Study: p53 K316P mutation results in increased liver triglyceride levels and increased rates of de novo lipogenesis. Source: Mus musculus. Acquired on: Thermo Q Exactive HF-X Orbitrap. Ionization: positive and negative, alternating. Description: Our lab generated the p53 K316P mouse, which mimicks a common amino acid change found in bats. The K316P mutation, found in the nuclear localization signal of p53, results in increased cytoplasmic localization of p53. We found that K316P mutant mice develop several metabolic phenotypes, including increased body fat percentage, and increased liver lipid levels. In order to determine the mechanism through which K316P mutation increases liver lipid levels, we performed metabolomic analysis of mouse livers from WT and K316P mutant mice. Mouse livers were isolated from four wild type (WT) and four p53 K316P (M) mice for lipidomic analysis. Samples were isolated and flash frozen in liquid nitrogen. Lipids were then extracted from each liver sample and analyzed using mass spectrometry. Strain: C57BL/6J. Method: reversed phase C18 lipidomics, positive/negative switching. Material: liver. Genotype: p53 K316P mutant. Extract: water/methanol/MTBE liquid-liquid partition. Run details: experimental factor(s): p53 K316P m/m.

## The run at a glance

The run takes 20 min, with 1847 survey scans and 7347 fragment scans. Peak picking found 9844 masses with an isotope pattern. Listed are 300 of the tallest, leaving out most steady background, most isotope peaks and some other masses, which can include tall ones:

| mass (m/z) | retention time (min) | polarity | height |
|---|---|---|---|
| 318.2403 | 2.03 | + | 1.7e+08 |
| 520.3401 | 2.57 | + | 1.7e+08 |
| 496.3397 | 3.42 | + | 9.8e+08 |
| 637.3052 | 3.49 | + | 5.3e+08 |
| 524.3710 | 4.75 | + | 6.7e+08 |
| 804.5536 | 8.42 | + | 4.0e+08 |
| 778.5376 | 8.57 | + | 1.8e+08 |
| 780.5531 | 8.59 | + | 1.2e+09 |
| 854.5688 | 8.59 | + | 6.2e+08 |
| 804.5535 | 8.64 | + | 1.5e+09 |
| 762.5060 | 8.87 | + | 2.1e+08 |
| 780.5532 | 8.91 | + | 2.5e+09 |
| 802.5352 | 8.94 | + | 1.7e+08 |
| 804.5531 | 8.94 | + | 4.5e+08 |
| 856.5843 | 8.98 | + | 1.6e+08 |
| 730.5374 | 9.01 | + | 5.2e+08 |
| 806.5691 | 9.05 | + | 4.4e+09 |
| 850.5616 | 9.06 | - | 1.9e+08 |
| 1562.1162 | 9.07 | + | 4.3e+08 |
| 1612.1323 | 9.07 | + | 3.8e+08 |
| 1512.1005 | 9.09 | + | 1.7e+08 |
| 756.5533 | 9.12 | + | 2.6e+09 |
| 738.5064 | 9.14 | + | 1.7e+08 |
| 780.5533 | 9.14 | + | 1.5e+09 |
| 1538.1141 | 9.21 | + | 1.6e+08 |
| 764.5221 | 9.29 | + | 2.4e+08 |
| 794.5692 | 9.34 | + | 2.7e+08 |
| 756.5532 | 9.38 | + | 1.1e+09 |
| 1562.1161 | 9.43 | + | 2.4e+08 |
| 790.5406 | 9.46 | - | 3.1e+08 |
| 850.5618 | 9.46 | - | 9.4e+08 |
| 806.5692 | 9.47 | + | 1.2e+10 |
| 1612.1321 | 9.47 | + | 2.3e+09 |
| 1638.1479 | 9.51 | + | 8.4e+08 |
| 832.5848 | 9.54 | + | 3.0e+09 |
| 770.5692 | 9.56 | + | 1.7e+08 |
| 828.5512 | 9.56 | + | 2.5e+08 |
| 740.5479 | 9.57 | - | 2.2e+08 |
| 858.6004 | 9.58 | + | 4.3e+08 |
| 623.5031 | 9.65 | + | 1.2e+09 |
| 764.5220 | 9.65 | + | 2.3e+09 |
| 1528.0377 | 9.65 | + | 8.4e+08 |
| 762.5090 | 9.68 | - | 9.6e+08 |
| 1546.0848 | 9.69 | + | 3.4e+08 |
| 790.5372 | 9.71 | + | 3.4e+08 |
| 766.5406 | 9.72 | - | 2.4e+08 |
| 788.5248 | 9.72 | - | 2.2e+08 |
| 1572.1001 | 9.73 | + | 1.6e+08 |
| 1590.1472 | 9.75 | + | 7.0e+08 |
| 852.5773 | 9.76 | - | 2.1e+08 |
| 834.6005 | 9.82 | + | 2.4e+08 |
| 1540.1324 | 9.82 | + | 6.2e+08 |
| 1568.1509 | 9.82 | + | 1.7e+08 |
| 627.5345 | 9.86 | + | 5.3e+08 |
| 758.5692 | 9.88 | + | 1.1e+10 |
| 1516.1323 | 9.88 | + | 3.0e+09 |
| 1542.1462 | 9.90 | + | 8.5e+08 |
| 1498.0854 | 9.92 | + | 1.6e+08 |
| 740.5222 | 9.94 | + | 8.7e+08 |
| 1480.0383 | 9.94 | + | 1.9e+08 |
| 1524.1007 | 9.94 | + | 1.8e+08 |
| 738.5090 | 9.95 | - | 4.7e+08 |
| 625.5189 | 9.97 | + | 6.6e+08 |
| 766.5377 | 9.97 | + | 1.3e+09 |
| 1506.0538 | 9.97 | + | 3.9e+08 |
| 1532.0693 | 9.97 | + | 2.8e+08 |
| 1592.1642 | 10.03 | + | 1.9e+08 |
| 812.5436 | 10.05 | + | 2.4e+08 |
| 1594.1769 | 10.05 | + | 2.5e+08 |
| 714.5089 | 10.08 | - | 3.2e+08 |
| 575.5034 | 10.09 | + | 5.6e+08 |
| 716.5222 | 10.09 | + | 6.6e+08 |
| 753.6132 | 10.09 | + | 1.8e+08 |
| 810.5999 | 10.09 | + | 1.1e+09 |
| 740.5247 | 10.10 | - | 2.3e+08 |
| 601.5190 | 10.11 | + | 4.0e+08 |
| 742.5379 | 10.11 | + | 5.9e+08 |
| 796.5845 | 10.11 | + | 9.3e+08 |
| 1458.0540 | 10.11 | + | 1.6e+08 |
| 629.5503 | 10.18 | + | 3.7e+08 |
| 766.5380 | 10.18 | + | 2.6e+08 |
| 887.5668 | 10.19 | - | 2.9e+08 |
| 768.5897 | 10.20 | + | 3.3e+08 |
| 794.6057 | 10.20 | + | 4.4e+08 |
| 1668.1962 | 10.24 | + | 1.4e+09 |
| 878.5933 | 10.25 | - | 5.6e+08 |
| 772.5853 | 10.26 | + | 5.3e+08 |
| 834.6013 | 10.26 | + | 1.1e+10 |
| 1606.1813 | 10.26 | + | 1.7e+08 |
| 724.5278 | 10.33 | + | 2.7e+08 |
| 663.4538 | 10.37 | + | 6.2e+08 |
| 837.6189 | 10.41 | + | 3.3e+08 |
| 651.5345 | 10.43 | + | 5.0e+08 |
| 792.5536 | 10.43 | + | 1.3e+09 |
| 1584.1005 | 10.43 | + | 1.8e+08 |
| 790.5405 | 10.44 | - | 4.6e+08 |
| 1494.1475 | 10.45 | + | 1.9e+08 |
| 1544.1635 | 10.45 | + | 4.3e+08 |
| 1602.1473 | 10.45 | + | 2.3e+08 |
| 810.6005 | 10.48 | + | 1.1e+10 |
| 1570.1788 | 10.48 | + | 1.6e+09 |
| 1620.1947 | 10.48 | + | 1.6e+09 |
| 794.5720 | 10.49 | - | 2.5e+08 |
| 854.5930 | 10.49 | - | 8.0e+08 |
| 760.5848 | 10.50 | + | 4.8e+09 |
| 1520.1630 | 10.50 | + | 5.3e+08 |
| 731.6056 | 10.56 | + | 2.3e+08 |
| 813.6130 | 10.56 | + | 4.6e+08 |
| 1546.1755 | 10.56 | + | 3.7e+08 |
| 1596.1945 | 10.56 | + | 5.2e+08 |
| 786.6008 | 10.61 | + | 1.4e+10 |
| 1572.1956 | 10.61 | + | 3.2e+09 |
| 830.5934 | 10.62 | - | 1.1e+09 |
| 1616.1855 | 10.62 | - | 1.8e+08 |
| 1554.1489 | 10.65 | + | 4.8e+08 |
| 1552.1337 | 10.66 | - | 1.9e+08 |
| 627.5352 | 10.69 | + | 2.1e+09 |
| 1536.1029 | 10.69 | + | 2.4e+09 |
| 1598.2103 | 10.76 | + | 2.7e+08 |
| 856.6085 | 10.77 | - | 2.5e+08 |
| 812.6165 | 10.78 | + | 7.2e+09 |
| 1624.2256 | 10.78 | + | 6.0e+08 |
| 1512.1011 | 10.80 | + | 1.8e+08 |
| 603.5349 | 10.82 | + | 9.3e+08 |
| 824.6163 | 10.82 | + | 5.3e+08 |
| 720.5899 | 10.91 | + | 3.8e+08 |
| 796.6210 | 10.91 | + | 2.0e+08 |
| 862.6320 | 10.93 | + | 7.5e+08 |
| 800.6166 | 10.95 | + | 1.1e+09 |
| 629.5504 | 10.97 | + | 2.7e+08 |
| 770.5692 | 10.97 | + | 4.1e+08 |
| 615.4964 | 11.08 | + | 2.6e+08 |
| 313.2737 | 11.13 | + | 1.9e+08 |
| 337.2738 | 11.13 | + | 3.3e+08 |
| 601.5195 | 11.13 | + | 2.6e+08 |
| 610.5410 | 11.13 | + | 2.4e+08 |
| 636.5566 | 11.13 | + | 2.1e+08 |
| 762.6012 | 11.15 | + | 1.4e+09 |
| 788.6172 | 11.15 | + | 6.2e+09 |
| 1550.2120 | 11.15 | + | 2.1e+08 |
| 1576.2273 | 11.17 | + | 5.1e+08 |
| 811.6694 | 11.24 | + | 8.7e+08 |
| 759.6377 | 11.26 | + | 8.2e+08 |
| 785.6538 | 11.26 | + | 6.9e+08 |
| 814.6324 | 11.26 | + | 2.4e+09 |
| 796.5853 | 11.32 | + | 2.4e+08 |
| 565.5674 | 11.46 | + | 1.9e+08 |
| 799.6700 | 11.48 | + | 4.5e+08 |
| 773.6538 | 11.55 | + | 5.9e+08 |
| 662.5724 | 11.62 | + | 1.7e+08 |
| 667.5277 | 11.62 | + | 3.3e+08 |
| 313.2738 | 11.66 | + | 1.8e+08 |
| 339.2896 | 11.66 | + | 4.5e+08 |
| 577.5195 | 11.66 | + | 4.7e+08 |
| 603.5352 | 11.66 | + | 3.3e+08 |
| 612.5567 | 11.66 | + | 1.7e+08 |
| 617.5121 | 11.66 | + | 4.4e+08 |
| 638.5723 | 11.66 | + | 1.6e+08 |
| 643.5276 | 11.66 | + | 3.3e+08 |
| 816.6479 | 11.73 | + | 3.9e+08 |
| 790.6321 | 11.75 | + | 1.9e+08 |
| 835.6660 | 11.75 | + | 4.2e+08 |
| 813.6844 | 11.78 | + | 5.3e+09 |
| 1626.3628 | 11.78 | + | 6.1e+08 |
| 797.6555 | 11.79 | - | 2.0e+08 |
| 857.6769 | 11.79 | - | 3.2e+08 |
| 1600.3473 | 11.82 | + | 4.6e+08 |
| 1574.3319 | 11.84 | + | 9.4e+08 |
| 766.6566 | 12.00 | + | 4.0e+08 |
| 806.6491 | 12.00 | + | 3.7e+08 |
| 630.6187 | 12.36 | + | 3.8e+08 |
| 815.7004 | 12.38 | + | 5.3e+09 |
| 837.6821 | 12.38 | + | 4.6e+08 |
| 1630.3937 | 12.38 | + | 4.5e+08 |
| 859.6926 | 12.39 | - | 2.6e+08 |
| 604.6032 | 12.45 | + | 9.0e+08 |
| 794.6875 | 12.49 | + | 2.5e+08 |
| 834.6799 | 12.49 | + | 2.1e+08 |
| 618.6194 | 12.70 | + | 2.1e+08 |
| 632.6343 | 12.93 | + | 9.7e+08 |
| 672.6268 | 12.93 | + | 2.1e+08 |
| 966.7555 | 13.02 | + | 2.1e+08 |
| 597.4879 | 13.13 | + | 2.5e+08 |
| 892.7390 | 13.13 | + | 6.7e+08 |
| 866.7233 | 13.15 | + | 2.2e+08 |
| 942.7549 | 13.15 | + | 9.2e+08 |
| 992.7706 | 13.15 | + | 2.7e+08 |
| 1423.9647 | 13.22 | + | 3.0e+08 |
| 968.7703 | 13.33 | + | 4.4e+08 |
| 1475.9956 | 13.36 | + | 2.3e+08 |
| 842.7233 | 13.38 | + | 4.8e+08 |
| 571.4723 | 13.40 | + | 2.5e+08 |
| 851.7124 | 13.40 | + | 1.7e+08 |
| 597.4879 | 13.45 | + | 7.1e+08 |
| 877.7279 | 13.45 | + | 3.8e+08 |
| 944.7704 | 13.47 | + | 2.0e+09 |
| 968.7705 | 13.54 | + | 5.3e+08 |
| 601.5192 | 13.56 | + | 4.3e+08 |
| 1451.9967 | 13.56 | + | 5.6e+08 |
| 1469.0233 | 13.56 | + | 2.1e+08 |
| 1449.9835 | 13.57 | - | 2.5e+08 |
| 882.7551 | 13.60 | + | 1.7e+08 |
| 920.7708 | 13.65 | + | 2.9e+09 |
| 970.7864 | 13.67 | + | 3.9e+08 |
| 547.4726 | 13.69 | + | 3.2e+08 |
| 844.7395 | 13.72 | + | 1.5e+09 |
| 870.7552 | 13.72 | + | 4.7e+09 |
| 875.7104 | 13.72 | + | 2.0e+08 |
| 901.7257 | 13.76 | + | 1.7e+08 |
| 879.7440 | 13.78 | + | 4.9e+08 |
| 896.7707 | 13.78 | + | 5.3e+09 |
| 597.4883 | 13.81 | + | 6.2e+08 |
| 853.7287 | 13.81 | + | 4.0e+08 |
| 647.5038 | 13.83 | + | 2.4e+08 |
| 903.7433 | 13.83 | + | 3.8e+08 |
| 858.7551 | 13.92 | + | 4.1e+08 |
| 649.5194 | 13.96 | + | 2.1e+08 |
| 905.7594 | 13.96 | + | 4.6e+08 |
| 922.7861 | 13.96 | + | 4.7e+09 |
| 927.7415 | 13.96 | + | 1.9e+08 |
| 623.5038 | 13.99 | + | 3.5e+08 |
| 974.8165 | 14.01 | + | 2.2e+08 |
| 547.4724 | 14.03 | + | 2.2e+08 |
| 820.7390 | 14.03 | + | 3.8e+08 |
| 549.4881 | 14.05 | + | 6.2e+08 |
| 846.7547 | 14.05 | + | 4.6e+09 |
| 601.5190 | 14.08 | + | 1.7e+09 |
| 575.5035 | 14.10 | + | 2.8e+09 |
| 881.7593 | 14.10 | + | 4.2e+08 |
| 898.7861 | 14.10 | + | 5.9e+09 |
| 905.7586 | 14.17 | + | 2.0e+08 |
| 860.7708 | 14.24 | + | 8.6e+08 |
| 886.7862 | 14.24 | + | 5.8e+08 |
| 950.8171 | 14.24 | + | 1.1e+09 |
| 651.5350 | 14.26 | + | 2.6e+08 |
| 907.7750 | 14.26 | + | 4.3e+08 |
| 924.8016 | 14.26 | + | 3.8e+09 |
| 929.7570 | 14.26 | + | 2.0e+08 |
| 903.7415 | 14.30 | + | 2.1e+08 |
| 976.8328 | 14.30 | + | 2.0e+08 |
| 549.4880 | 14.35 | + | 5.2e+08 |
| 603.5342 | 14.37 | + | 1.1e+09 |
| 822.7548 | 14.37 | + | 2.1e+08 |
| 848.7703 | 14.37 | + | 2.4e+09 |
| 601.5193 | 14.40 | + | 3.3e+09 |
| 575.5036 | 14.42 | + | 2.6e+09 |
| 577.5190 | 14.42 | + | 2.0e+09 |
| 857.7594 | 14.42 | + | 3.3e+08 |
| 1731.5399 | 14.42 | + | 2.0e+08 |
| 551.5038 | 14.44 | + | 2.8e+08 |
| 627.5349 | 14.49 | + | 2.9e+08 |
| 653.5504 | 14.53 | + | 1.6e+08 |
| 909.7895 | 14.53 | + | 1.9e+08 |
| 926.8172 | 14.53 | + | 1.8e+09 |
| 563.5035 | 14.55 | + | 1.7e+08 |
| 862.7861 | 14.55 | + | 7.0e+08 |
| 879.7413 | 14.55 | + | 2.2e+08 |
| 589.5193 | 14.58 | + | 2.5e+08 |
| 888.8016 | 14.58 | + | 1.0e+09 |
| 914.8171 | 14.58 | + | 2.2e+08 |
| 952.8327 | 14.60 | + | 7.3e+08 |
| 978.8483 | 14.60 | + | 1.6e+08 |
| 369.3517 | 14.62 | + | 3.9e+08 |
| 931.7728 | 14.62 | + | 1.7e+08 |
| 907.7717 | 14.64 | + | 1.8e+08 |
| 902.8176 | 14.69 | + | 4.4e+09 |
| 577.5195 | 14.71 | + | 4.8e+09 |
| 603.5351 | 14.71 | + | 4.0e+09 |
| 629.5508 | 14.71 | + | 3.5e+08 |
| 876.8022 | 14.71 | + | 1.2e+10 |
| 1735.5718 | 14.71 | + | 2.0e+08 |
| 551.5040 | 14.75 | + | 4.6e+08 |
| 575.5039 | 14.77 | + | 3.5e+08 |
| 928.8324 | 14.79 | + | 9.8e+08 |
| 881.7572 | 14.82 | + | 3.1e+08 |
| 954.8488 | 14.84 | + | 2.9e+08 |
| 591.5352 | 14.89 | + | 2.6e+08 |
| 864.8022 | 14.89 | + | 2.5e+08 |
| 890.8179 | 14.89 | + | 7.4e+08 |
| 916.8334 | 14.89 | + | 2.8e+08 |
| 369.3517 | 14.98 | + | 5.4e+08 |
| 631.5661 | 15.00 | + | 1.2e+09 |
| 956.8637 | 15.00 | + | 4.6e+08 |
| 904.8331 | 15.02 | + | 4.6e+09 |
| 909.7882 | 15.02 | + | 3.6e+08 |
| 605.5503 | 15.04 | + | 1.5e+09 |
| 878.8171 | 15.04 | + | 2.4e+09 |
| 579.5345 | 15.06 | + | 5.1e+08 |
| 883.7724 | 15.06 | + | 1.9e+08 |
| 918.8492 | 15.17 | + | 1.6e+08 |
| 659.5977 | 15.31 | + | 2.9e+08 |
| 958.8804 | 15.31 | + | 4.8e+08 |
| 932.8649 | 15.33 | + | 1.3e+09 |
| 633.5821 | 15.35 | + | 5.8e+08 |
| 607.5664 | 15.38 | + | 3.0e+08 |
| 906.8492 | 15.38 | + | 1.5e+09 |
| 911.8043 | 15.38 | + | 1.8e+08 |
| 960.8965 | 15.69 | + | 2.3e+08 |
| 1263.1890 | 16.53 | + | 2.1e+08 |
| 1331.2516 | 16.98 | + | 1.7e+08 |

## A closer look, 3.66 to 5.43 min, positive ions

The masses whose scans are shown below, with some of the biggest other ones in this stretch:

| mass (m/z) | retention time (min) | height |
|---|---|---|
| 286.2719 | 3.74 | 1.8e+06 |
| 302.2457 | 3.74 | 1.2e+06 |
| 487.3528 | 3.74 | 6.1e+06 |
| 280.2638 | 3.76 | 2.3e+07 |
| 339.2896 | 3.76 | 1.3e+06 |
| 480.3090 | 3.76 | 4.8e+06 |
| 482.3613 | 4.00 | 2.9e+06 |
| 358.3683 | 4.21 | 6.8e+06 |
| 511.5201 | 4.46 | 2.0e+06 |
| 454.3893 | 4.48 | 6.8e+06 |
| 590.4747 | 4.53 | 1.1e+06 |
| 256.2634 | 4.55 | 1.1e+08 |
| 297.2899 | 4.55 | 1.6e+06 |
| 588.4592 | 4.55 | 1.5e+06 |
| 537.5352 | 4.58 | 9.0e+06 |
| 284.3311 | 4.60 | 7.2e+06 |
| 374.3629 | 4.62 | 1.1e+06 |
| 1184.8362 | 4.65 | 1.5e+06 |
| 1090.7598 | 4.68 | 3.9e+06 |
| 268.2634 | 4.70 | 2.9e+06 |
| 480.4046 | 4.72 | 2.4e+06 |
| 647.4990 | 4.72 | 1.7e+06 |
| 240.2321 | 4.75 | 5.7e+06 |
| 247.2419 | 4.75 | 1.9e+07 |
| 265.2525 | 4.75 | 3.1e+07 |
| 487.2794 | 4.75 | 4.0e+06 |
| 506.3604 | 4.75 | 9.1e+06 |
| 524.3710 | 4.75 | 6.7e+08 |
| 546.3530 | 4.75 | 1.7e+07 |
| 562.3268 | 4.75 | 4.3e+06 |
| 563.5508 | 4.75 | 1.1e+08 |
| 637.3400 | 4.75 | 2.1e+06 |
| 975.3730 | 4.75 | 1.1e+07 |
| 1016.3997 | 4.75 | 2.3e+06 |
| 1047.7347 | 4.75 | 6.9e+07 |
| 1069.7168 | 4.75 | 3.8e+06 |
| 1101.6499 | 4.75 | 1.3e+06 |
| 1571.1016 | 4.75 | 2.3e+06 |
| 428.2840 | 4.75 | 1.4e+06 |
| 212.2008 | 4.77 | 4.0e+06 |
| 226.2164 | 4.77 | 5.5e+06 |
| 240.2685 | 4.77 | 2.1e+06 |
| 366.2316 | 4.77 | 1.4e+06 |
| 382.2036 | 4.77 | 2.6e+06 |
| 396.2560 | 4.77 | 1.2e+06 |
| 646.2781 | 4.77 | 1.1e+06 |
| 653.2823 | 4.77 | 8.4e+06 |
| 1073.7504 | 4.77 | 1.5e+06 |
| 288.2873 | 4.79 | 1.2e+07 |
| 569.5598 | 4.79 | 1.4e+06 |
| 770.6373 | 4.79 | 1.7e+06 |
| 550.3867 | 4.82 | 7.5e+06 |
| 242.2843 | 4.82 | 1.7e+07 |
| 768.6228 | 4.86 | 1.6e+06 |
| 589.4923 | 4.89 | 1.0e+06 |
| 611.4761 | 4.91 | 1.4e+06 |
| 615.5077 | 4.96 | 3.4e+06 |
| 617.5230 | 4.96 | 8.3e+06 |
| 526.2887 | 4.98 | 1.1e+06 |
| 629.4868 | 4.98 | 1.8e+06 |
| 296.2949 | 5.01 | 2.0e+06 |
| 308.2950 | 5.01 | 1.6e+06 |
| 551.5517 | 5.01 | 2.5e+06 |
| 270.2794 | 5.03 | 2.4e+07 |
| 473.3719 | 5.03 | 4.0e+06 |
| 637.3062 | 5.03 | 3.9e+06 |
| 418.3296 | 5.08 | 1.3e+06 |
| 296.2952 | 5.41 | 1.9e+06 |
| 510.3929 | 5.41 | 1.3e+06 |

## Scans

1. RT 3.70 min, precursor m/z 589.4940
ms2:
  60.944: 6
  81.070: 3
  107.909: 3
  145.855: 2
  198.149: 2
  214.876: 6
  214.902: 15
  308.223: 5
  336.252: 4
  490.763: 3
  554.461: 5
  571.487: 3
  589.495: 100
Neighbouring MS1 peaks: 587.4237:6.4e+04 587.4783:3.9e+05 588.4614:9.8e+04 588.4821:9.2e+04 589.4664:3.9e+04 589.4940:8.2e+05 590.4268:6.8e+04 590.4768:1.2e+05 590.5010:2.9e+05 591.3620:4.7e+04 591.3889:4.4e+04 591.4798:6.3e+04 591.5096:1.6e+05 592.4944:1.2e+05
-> Precursor loses H2O to 571.487. Low-mass fragments fit 81.070 C6H9+. No confident formula. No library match.

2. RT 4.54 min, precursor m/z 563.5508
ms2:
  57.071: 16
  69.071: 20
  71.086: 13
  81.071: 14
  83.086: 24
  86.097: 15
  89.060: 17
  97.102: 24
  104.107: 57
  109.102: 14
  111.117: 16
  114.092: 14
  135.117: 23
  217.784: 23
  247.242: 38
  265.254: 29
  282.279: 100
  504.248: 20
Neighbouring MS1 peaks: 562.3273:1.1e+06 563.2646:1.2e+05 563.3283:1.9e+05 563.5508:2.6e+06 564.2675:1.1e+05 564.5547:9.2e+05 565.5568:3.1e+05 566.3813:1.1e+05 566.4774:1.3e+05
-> Ion formula probably C36H71N2O2+. Estimated probability 0.72.
Peak formulas, by exact mass:
  57.071 C4H9+
  69.071 C5H9+
  71.086 C5H11+
  81.071 C6H9+
  83.086 C6H11+
  86.097 C5H12N+
  97.102 C7H13+
  104.107 C5H14NO+
  109.102 C8H13+
  111.117 C8H15+
  114.092 C6H12NO+
  135.117 C10H15+
  265.254 C18H33O+

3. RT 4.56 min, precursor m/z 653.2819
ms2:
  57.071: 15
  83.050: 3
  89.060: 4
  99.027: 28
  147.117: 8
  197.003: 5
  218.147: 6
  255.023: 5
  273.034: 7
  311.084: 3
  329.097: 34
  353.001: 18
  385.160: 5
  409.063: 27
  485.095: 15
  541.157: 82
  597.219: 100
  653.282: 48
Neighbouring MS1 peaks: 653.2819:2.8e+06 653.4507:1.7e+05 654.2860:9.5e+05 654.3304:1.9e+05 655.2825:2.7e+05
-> Precursor loses C4H8 to 597.219. Low-mass fragments fit 57.071 C4H9+. No confident formula. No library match. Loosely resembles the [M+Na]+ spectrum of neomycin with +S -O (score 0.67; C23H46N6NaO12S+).

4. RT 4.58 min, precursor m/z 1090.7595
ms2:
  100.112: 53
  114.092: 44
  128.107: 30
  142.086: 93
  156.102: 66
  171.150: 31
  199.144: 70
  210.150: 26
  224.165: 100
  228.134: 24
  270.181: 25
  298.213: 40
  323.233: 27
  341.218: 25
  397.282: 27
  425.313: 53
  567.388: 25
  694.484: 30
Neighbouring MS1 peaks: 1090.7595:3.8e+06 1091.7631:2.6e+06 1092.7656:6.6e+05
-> Likely formula C55H99N11O11 ([M+H]+, ion C55H100N11O11+). Estimated probability 0.78.
Peak formulas, by exact mass:
  100.112 C6H14N+
  114.092 C6H12NO+
  128.107 C7H14NO+
  142.086 C7H12NO2+
  156.102 C8H14NO2+
  171.150 C9H19N2O+
  199.144 C10H19N2O2+
  210.150 C12H20NO2+
  224.165 C13H22NO2+
  228.134 C10H18N3O3+
  270.181 C11H22N6O2+•
  298.213 C15H28N3O3+
Structure candidates for C55H99N11O11 [M+H]+, most likely first:
  CCC1NC(=O)CN(C)C(=O)C(C(C)C)N(C)C(=O)C(CC(C)C)N(C)C(=O)C(CC(C)C)N(C)C(=O)C(C)NC(=O)C(C)NC(=O)C(CC(C)C)N(C)C(=O)C(C(C)C)NC(=O)C(CC(C)C)N(C)C(=O)CN(C)C1=O, p=0.17
  other, p=0.83

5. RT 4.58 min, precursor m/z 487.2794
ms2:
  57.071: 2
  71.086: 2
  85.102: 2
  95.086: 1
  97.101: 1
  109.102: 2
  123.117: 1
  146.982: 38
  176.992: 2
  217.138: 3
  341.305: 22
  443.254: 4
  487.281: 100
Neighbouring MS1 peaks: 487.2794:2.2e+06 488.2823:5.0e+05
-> Likely formula C23H45O7P ([M+Na]+, ion C23H45NaO7P+). Estimated probability 0.89.
Peak formulas, by exact mass:
  57.071 C4H9+
  71.086 C5H11+
  85.102 C6H13+
  109.102 C8H13+
  146.982 C2H5NaO4P+
  176.992 C3H7NaO5P+
  341.305 C21H41O3+
  443.254 C21H41NaO6P+ (C2H4O lost)
  487.281 C23H45NaO7P+ precursor
Structure candidates for C23H45O7P [M+Na]+, most likely first:
  CCCCCCCCCCCCCCCCCC(=O)OCC(O)COP1(=O)OCCO1 (in silico), p=0.19
  other, p=0.81

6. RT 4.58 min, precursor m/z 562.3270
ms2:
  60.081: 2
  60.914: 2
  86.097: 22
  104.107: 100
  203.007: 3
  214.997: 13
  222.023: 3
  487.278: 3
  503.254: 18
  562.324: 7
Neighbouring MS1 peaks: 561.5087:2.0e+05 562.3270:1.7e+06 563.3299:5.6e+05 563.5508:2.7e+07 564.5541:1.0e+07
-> A weak lead: LPC 18:0, C26H54NO7P, [M+K]+. Estimated probability 0.56.
Peak formulas, by exact mass:
  86.097 C5H12N+
  104.107 C5H14NO+
  503.254 C23H45KO7P+ (C3H9N lost)
  562.324 C26H54KNO7P+ precursor

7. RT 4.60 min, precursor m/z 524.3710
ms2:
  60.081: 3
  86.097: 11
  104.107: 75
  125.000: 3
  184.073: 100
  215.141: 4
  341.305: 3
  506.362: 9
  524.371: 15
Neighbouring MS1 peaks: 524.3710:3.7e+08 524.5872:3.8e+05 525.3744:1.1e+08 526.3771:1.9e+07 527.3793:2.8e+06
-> Elutes with scan 6, and the two masses fit one molecule, C26H54NO7P, as [M+K]+ there and [M+H]+ here. LPC 18:0, C26H54NO7P, [M+H]+; lysophosphatidylcholine by its class-specific fragments.
Peak formulas, by exact mass:
  86.097 C5H12N+
  104.107 C5H14NO+
  184.073 C5H15NO4P+
  506.362 C26H53NO6P+ (H2O lost)
  524.371 C26H55NO7P+ precursor

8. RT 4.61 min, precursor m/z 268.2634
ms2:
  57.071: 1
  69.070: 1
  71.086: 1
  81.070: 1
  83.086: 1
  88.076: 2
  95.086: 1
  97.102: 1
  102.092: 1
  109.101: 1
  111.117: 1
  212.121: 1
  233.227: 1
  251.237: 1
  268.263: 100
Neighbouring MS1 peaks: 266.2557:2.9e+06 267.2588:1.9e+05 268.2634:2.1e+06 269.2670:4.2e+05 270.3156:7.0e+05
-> The ion is C17H34NO+. A better scan would help confirm this. Estimated probability 0.95.
Peak formulas, by exact mass:
  57.071 C4H9+
  69.070 C5H9+
  71.086 C5H11+
  81.070 C6H9+
  83.086 C6H11+
  88.076 C4H10NO+
  95.086 C7H11+
  97.102 C7H13+
  102.092 C5H12NO+
  109.101 C8H13+
  111.117 C8H15+
  233.227 C17H29+ (H2O + NH3 lost)
  251.237 C17H31O+ (NH3 lost)
  268.263 C17H34NO+ precursor

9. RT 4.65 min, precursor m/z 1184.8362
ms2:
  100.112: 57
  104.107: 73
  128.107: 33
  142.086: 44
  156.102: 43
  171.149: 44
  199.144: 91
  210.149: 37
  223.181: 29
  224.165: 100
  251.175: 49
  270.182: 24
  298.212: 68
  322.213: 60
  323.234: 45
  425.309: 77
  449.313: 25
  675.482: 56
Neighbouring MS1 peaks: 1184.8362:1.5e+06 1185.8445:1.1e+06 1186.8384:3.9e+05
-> Tentatively CC=CCC(C)C=C1C(=O)NC(CC)C(=O)N(C)CC(=O)N(C)C(CC(C)C)C(=O)NC(C(C)C)C(=O)N(C)C(CC(C)C)C(=O)NC(C)C(=O)NC(C)C(=O)N(C)C(CC(C)C)C(=O)N(C)C(CC(C)C)C(=O)N(C)C(C(C)C)C(=O)N1C or a related isomer (C62H109N11O11, [M+H]+). Estimated probability 0.52.
Peak formulas, by exact mass:
  100.112 C6H14N+
  104.107 C5H14NO+
  128.107 C7H14NO+
  142.086 C7H12NO2+
  156.102 C8H14NO2+
  171.149 C9H19N2O+
  199.144 C10H19N2O2+
  210.149 C12H20NO2+
  223.181 C13H23N2O+
  224.165 C13H22NO2+
  251.175 C12H21N5O+•
  270.182 C13H24N3O3+
  298.212 C11H24N9O+
  322.213 C17H28N3O3+
  323.234 C18H31N2O3+
  425.309 C17H41N6O6+
Structure candidates, most likely first:
  CC=CCC(C)C=C1C(=O)NC(CC)C(=O)N(C)CC(=O)N(C)C(CC(C)C)C(=O)NC(C(C)C)C(=O)N(C)C(CC(C)C)C(=O)NC(C)C(=O)NC(C)C(=O)N(C)C(CC(C)C)C(=O)N(C)C(CC(C)C)C(=O)N(C)C(C(C)C)C(=O)N1C as [M+H]+, p=0.21
  CC=CCC(C)C1CC(C)C2C(=O)N(C)C1C(=O)NC(CC)C(=O)N(C)CC(=O)N(C)C(CC(C)C)C(=O)NC(C(C)C)C(=O)N(C)C(CC(C)C)C(=O)NC(C)C(=O)NC(C)C(=O)N(C)C(CC(C)C)C(=O)N(C)C(CC(C)C)C(=O)N2C as [M+H]+, p=0.05
  Isocyclosporin A, CC=CCC(C)C1OC(=O)C(C(C)C)N(C)C(=O)C(CC(C)C)N(C)C(=O)C(CC(C)C)N(C)C(=O)C(C)NC(=O)C(C)NC(=O)C(CC(C)C)N(C)C(=O)C(C(C)C)NC(=O)C(CC(C)C)N(C)C(=O)CN(C)C(=O)C(CC)NC(=O)C1NC as [M+H-H2O]+, p=0.03
  other, p=0.71

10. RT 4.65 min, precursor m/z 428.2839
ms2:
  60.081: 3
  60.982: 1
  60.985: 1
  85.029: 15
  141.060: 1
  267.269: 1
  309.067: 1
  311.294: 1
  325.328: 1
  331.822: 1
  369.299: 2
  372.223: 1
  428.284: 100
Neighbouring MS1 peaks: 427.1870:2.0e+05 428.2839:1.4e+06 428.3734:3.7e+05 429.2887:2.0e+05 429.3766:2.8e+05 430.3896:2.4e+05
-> Low-mass fragments fit 85.029 C4H5O2+, 60.081 C3H10N+. Ranked ion formulas (unconfirmed): C19H42NO9+ 0.14; C23H42NO4S+ 0.13. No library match.

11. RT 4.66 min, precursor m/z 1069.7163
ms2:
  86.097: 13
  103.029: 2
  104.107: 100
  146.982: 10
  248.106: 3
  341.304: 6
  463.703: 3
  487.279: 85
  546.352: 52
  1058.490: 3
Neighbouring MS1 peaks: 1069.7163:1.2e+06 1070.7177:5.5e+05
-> Comes out with scan 7, and together they fit one molecule, C26H54NO7P, as [M+H]+ there and [2M+Na]+ here. The ion is then C52H108N2NaO14P2+.
Peak formulas, by exact mass:
  86.097 C5H12N+
  104.107 C5H14NO+
  146.982 C2H5NaO4P+

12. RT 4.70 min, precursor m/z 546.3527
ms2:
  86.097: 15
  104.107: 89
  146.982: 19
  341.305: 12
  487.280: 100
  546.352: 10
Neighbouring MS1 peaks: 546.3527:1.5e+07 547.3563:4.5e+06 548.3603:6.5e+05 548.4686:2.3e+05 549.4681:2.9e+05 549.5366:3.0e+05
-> Comes out with scan 7, and together they fit one molecule, C26H54NO7P, as [M+H]+ there and [M+Na]+ here. C26H54NO7P, seen as [M+Na]+: LPC 18:0. Compound class: lysophosphatidylcholine.
Peak formulas, by exact mass:
  86.097 C5H12N+
  104.107 C5H14NO+
  146.982 C2H5NaO4P+
  487.280 C23H45NaO7P+ (C3H9N lost)
  546.352 C26H54NNaO7P+ precursor

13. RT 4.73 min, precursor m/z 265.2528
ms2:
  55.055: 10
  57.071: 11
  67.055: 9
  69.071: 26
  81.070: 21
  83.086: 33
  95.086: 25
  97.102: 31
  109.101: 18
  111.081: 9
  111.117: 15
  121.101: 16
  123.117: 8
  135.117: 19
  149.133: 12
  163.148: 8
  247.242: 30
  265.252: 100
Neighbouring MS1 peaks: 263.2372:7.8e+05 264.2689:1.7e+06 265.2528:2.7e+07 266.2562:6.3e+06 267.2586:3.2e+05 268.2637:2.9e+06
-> The ion is C18H33O+. Estimated probability 1.00. Class: Fatty Acyls.
Peak formulas, by exact mass:
  55.055 C4H7+
  57.071 C4H9+
  67.055 C5H7+
  69.071 C5H9+
  81.070 C6H9+
  83.086 C6H11+
  95.086 C7H11+
  97.102 C7H13+
  109.101 C8H13+
  111.081 C7H11O+
  111.117 C8H15+
  121.101 C9H13+
  123.117 C9H15+
  135.117 C10H15+
  149.133 C11H17+
  163.148 C12H19+
  247.242 C18H31+ (H2O lost)
  265.252 C18H33O+ precursor

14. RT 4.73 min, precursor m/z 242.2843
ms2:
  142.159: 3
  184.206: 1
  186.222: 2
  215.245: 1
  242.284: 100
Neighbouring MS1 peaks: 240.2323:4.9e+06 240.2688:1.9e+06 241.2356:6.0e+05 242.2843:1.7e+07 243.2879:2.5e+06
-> [M]+ of C16H36N, probably Tetrabutylammonium, CCCC[N+](CCCC)(CCCC)CCCC. Estimated probability 0.81. Class: Organonitrogen compounds.
Peak formulas, by exact mass:
  142.159 C9H20N+
  184.206 C12H26N+ (C4H10 lost)
  186.222 C12H28N+ (C4H8 lost)
  242.284 C16H36N+ precursor
Structure candidates for C16H36N [M]+, most likely first:
  Tetrabutylammonium, CCCC[N+](CCCC)(CCCC)CCCC, p=0.81
  other, p=0.19

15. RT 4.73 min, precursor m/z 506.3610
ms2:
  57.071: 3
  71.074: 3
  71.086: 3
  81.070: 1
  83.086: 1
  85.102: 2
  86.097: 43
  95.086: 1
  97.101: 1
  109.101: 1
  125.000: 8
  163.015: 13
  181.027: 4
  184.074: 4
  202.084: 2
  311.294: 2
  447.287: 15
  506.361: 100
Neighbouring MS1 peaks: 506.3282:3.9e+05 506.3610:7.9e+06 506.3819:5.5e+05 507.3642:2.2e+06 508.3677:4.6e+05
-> Comes out with scan 7, and the two masses fit one molecule, C26H54NO7P, as [M+H]+ there and [M+H-H2O]+ here. So this ion is probably C26H53NO6P+.
Peak formulas, by exact mass:
  57.071 C4H9+
  71.086 C5H11+
  86.097 C5H12N+
  125.000 C2H6O4P+
  163.015 C5H8O4P+
  181.027 C5H10O5P+
  184.074 C5H15NO4P+
  202.084 C5H17NO5P+
  447.287 C23H44O6P+ (C3H9N lost)
  506.361 C26H53NO6P+ precursor

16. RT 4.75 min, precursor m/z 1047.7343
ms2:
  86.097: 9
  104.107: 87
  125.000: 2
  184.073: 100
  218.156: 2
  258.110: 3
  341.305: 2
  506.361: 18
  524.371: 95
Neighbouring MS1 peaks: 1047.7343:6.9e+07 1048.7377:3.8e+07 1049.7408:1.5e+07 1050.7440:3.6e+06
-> Appears at about the same time as scan 7, and the two masses fit one molecule, C26H54NO7P, as [M+H]+ there and [2M+H]+ here. That would make the ion C52H109N2O14P2+.
Peak formulas, by exact mass:
  86.097 C5H12N+
  104.107 C5H14NO+
  184.073 C5H15NO4P+
  506.361 C26H53NO6P+

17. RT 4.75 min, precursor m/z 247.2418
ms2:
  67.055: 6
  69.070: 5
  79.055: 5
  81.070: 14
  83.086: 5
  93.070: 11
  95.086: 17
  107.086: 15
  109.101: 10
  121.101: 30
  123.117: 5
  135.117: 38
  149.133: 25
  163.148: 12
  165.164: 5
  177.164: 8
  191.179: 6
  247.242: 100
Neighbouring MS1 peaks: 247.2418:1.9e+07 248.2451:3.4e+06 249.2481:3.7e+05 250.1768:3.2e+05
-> Comes out with scan 13, which has this ion among its fragments, so it may be a piece formed before the scan. From this scan alone: The ion is C18H31+. Estimated probability 1.00.
Peak formulas, by exact mass:
  67.055 C5H7+
  69.070 C5H9+
  79.055 C6H7+
  81.070 C6H9+
  83.086 C6H11+
  93.070 C7H9+
  95.086 C7H11+
  107.086 C8H11+
  109.101 C8H13+
  121.101 C9H13+
  123.117 C9H15+
  135.117 C10H15+
  149.133 C11H17+ (C7H14 lost)
  163.148 C12H19+ (C6H12 lost)
  165.164 C12H21+ (C6H10 lost)
  177.164 C13H21+ (C5H10 lost)
  191.179 C14H23+ (C4H8 lost)
  247.242 C18H31+ precursor

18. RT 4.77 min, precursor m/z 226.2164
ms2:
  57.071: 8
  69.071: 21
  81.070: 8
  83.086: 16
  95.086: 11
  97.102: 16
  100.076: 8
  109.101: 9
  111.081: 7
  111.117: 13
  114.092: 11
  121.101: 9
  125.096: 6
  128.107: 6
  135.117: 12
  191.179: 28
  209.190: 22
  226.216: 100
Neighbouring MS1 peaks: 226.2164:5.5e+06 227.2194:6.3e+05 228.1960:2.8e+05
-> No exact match. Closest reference: FA 18:1 amide ([M+H]+ 282.2791), shifted by -56.0626 (-C4H8). Formula C14H27NO, [M+H]+. Most simply C4H8 fewer (shorter chain), position undetermined.
Peak formulas, by exact mass:
  57.071 C4H9+
  69.071 C5H9+
  81.070 C6H9+
  83.086 C6H11+
  95.086 C7H11+
  97.102 C7H13+
  100.076 C5H10NO+
  109.101 C8H13+
  111.081 C7H11O+
  111.117 C8H15+
  114.092 C6H12NO+
  121.101 C9H13+
  125.096 C8H13O+
  128.107 C7H14NO+ (C7H14 lost)
  191.179 C14H23+ (H2O + NH3 lost)
  209.190 C14H25O+ (NH3 lost)
  226.216 C14H28NO+ precursor

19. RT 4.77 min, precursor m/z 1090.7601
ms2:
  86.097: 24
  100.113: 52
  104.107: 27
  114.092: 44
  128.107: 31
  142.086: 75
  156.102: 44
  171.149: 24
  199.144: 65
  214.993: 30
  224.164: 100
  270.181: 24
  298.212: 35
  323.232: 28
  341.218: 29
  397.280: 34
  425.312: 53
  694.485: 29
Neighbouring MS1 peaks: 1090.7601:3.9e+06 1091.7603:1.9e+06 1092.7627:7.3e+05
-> Likely formula C55H99N11O11 ([M+H]+, ion C55H100N11O11+). Estimated probability 0.78.
Peak formulas, by exact mass:
  86.097 C5H12N+
  100.113 C6H14N+
  104.107 C5H14NO+
  114.092 C6H12NO+
  128.107 C7H14NO+
  142.086 C7H12NO2+
  156.102 C8H14NO2+
  171.149 C9H19N2O+
  199.144 C10H19N2O2+
  224.164 C11H20N4O+•
  270.181 C13H24N3O3+
  323.232 C14H27N8O+
Structure candidates for C55H99N11O11 [M+H]+, most likely first:
  CCC1NC(=O)CN(C)C(=O)C(C(C)C)N(C)C(=O)C(CC(C)C)N(C)C(=O)C(CC(C)C)N(C)C(=O)C(C)NC(=O)C(C)NC(=O)C(CC(C)C)N(C)C(=O)C(C(C)C)NC(=O)C(CC(C)C)N(C)C(=O)CN(C)C1=O, p=0.17
  other, p=0.83

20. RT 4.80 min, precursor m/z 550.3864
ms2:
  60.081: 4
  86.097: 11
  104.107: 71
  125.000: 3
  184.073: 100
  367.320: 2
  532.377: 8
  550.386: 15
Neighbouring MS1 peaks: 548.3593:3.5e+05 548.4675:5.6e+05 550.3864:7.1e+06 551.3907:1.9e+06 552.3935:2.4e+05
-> Level 3: LPC 20:1 | C28H56NO7P | [M+H]+.
Peak formulas, by exact mass:
  86.097 C5H12N+
  104.107 C5H14NO+
  184.073 C5H15NO4P+
  532.377 C28H55NO6P+ (H2O lost)
  550.386 C28H57NO7P+ precursor

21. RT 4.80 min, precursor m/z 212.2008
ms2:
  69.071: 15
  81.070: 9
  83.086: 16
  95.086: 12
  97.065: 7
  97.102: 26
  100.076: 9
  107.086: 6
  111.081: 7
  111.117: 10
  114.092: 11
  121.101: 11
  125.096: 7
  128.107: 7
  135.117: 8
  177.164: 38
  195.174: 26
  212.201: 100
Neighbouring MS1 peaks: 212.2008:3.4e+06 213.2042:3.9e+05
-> The ion is C13H26NO+. Estimated probability 1.00.
Peak formulas, by exact mass:
  69.071 C5H9+
  81.070 C6H9+
  83.086 C6H11+
  95.086 C7H11+
  97.065 C6H9O+
  97.102 C7H13+
  100.076 C5H10NO+
  107.086 C8H11+
  111.081 C7H11O+
  111.117 C8H15+
  114.092 C6H12NO+ (C7H14 lost)
  125.096 C8H13O+ (C5H13N lost)
  128.107 C7H14NO+ (C6H12 lost)
  135.117 C10H15+
  177.164 C13H21+ (H2O + NH3 lost)
  195.174 C13H23O+ (NH3 lost)
  212.201 C13H26NO+ precursor

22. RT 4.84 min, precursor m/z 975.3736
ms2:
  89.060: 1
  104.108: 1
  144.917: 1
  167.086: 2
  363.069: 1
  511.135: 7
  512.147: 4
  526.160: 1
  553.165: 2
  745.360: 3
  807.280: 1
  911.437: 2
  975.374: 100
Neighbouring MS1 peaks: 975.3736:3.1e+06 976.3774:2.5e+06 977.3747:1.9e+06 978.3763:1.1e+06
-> Low-mass fragments fit 104.108 C5H14NO+, 89.060 C4H9O2+. No confident formula. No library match.

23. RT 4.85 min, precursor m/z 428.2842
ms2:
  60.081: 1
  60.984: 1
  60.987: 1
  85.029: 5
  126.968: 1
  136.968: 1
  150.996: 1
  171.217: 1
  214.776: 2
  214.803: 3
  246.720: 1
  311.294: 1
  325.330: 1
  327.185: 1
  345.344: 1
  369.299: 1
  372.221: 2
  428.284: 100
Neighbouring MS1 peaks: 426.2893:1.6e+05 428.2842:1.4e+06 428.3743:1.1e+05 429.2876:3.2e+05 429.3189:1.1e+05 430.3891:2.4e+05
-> Low-mass fragments fit 85.029 C4H5O2+, 60.081 C3H10N+. No confident formula. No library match.

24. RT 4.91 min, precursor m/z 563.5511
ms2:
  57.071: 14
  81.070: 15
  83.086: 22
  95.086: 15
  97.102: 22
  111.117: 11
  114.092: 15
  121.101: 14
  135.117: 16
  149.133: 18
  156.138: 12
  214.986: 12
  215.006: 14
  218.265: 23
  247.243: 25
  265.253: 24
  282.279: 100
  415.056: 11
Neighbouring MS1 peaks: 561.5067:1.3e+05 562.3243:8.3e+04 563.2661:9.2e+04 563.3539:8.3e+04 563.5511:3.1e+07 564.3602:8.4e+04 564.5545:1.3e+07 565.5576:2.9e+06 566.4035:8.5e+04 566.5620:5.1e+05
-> The ion is C36H71N2O2+. Estimated probability 1.00. Class: Fatty Acyls.
Peak formulas, by exact mass:
  57.071 C4H9+
  81.070 C6H9+
  83.086 C6H11+
  95.086 C7H11+
  97.102 C7H13+
  111.117 C8H15+
  114.092 C6H12NO+
  121.101 C9H13+
  135.117 C10H15+
  149.133 C11H17+
  156.138 C9H18NO+
  247.243 C18H31+
  265.253 C18H33O+

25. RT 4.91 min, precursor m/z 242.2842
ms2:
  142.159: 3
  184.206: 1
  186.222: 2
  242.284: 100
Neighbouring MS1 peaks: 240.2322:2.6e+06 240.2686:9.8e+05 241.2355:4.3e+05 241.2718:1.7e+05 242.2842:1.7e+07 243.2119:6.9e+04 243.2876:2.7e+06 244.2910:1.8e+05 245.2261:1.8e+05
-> Likely Tetrabutylammonium, CCCC[N+](CCCC)(CCCC)CCCC or a close isomer (C16H36N, [M]+). Estimated probability 0.88. Class: Organonitrogen compounds.
Peak formulas, by exact mass:
  142.159 C9H20N+
  184.206 C12H26N+ (C4H10 lost)
  186.222 C12H28N+ (C4H8 lost)
  242.284 C16H36N+ precursor
Structure candidates for C16H36N [M]+, most likely first:
  Tetrabutylammonium, CCCC[N+](CCCC)(CCCC)CCCC, p=0.48
  other, p=0.52

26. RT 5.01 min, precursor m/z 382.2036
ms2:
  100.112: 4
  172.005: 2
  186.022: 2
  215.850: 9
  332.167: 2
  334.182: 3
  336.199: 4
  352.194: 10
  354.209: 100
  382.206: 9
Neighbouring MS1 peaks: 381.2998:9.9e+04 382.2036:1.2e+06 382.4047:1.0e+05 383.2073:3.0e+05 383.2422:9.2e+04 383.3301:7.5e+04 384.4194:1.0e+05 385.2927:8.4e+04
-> Precursor loses CO to 354.209, CH2O to 352.194. No confident formula. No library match.

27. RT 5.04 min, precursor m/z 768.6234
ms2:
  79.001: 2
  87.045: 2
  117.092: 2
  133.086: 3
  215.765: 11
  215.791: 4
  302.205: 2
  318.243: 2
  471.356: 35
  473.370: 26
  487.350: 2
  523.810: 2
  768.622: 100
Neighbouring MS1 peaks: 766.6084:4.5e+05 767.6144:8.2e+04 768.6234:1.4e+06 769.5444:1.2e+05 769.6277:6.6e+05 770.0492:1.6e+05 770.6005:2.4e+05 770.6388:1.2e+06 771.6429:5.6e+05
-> Low-mass fragments fit 117.092 C6H13O2+, 87.045 C4H7O2+. No confident formula. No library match.

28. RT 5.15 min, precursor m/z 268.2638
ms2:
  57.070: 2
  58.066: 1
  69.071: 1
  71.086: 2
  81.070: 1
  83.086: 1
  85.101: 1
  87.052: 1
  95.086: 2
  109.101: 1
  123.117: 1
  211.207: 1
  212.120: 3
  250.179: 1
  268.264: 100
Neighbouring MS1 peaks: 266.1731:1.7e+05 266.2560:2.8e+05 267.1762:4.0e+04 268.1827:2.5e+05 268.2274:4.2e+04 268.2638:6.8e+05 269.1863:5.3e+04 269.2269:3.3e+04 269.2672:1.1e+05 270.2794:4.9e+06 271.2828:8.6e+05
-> The ion is C17H34NO+. Estimated probability 1.00.
Peak formulas, by exact mass:
  57.070 C4H9+
  58.066 C3H8N+
  69.071 C5H9+
  71.086 C5H11+
  81.070 C6H9+
  83.086 C6H11+
  85.101 C6H13+
  95.086 C7H11+
  109.101 C8H13+
  123.117 C9H15+
  211.207 C14H27O+ (C3H7N lost)
  268.264 C17H34NO+ precursor

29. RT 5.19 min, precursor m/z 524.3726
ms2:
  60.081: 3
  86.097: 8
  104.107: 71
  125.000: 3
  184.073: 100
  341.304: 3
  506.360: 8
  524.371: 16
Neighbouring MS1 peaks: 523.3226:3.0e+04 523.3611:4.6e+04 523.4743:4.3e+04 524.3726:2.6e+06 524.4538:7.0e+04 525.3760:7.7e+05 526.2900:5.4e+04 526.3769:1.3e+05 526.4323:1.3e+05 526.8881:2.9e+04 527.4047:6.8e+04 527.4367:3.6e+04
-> This mass peaks at the same time as that of scan 6, and the two masses fit one molecule, C26H54NO7P, as [M+K]+ there and [M+H]+ here. Fragments are those of a lysophosphatidylcholine. Mass fits LPC 18:0, C26H54NO7P, as [M+H]+.
Peak formulas, by exact mass:
  86.097 C5H12N+
  104.107 C5H14NO+
  184.073 C5H15NO4P+
  524.371 C26H55NO7P+ precursor

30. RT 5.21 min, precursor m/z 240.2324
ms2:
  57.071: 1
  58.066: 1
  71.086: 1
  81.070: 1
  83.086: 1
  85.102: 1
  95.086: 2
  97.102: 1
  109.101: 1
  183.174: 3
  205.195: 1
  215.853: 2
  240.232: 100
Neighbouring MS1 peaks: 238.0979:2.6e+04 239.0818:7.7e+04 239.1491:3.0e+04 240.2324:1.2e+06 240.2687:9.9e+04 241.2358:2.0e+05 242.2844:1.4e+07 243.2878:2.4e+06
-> The ion is C15H30NO+. Estimated probability 1.00.
Peak formulas, by exact mass:
  57.071 C4H9+
  58.066 C3H8N+
  71.086 C5H11+
  81.070 C6H9+
  83.086 C6H11+
  85.102 C6H13+
  95.086 C7H11+
  97.102 C7H13+
  109.101 C8H13+
  183.174 C12H23O+ (C3H7N lost)
  205.195 C15H25+ (H2O + NH3 lost)
  240.232 C15H30NO+ precursor
Structure candidates, most likely first:
  Lauric isopropanolamide, CCCCCCCCCCCC(=O)NCC(C)O as [M+H-H2O]+, p=0.15
  N-cyclopropyldodecanamide, CCCCCCCCCCCC(=O)NC1CC1 as [M+H]+, p=0.04
  N-(3-hydroxypropyl)dodecanamide, CCCCCCCCCCCC(=O)NCCCO as [M+H-H2O]+, p=0.04
  other, p=0.77

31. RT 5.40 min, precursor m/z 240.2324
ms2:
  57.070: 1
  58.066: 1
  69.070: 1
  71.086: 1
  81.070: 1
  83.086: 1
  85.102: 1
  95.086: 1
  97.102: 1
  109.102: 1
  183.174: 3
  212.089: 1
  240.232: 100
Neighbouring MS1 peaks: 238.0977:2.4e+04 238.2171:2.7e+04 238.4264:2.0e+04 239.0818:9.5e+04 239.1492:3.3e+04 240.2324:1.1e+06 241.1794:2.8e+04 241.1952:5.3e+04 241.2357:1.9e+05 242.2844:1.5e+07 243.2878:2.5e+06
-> The ion is C15H30NO+. Estimated probability 1.00.
Peak formulas, by exact mass:
  57.070 C4H9+
  58.066 C3H8N+
  69.070 C5H9+
  71.086 C5H11+
  81.070 C6H9+
  83.086 C6H11+
  85.102 C6H13+
  95.086 C7H11+
  97.102 C7H13+
  109.102 C8H13+
  183.174 C12H23O+ (C3H7N lost)
  240.232 C15H30NO+ precursor

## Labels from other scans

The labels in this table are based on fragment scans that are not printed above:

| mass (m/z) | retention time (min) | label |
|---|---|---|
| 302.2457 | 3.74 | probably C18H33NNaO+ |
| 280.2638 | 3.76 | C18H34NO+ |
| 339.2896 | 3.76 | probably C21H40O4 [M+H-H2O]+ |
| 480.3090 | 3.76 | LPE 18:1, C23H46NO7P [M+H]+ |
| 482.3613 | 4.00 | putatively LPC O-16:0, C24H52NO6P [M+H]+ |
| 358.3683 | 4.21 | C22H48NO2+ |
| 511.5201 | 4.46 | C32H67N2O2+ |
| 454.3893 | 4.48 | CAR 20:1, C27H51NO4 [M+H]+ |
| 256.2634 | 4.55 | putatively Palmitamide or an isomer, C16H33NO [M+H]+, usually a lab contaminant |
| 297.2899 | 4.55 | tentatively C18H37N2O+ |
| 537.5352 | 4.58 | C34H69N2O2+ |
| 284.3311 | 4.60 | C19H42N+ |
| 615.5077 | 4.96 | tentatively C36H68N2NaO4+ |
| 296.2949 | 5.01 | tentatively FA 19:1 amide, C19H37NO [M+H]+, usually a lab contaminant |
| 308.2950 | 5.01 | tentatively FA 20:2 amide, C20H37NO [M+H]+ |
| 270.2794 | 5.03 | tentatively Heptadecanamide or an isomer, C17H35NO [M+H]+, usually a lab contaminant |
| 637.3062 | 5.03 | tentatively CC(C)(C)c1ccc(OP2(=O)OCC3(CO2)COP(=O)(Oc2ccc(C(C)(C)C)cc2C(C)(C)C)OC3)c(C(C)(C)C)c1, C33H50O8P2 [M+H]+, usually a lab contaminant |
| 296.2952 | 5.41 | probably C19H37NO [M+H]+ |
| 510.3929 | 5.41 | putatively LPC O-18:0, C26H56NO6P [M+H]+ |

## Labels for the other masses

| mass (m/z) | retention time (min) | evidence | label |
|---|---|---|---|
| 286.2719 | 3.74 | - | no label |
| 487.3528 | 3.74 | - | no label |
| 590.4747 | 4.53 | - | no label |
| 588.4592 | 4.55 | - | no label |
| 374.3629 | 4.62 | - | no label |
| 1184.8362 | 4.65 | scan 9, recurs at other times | tentatively CC=CCC(C)C=C1C(=O)NC(CC)C(=O)N(C)CC(=O)N(C)C(CC(C)C)C(=O)NC(C(C)C)C(=O)N(C)C(CC(C)C)C(=O)NC(C)C(=O)NC(C)C(=O)N(C)C(CC(C)C)C(=O)N(C)C(CC(C)C)C(=O)N(C)C(C(C)C)C(=O)N1C or an isomer, C62H109N11O11 [M+H]+ (perhaps background, or a peak's tail) |
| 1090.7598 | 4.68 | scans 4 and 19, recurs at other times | probably C55H99N11O11 [M+H]+ (perhaps background, or a peak's tail) |
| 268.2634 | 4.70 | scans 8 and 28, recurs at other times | probably C17H34NO+ (perhaps background, or a peak's tail) |
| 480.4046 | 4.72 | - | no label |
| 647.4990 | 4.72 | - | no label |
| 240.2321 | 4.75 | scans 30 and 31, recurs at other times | C15H30NO+ (perhaps background, or a peak's tail) |
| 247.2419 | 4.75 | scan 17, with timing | C18H31+, probably an in-source fragment of the molecule that gives 265.2525 (C18H33O+) |
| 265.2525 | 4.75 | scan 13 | C18H33O+ |
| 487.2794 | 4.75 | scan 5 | probably C23H45O7P [M+Na]+ |
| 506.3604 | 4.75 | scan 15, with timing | probably [M+H-H2O]+ of the molecule that gives 524.3710 (LPC 18:0) |
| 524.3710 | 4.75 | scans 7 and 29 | LPC 18:0, C26H54NO7P [M+H]+ |
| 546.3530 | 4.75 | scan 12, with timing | probably [M+Na]+ of the molecule that gives 524.3710 (LPC 18:0) |
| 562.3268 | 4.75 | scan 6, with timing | probably [M+K]+ of the molecule that gives 524.3710 (LPC 18:0) |
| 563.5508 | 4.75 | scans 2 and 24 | tentatively C36H71N2O2+ |
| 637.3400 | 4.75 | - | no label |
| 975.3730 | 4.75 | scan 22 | no label |
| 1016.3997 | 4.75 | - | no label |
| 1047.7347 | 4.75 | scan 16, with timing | probably [2M+H]+ of the molecule that gives 524.3710 (LPC 18:0) |
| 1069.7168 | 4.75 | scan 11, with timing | probably [2M+Na]+ of the molecule that gives 524.3710 (LPC 18:0) |
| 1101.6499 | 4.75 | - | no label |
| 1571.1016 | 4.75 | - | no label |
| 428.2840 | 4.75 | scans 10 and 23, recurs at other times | no label (perhaps background, or a peak's tail) |
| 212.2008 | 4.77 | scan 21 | C13H26NO+ |
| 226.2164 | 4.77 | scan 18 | probably C14H27NO [M+H]+ |
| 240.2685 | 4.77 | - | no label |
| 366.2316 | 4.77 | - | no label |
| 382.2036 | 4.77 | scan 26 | no label |
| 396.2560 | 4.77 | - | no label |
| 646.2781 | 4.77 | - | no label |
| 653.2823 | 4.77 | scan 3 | no label |
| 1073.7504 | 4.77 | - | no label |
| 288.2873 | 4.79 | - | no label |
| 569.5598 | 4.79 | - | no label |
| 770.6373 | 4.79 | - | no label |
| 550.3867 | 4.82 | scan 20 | LPC 20:1, C28H56NO7P [M+H]+ |
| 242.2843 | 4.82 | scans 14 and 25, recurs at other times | likely Tetrabutylammonium, C16H36N [M]+, usually a lab contaminant (perhaps background, or a peak's tail) |
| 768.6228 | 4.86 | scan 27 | no label |
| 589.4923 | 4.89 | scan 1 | no label |
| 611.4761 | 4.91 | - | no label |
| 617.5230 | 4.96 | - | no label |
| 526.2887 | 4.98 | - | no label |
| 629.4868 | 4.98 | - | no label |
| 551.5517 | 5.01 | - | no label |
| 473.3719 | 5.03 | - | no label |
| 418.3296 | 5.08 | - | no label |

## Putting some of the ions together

- At 4.75 min, 6 masses probably come from one molecule, LPC 18:0 (C26H54NO7P): 524.3710 [M+H]+, 546.3530 [M+Na]+, 562.3268 [M+K]+, 506.3604 [M+H-H2O]+, 1047.7347 [2M+H]+ and 1069.7168 [2M+Na]+.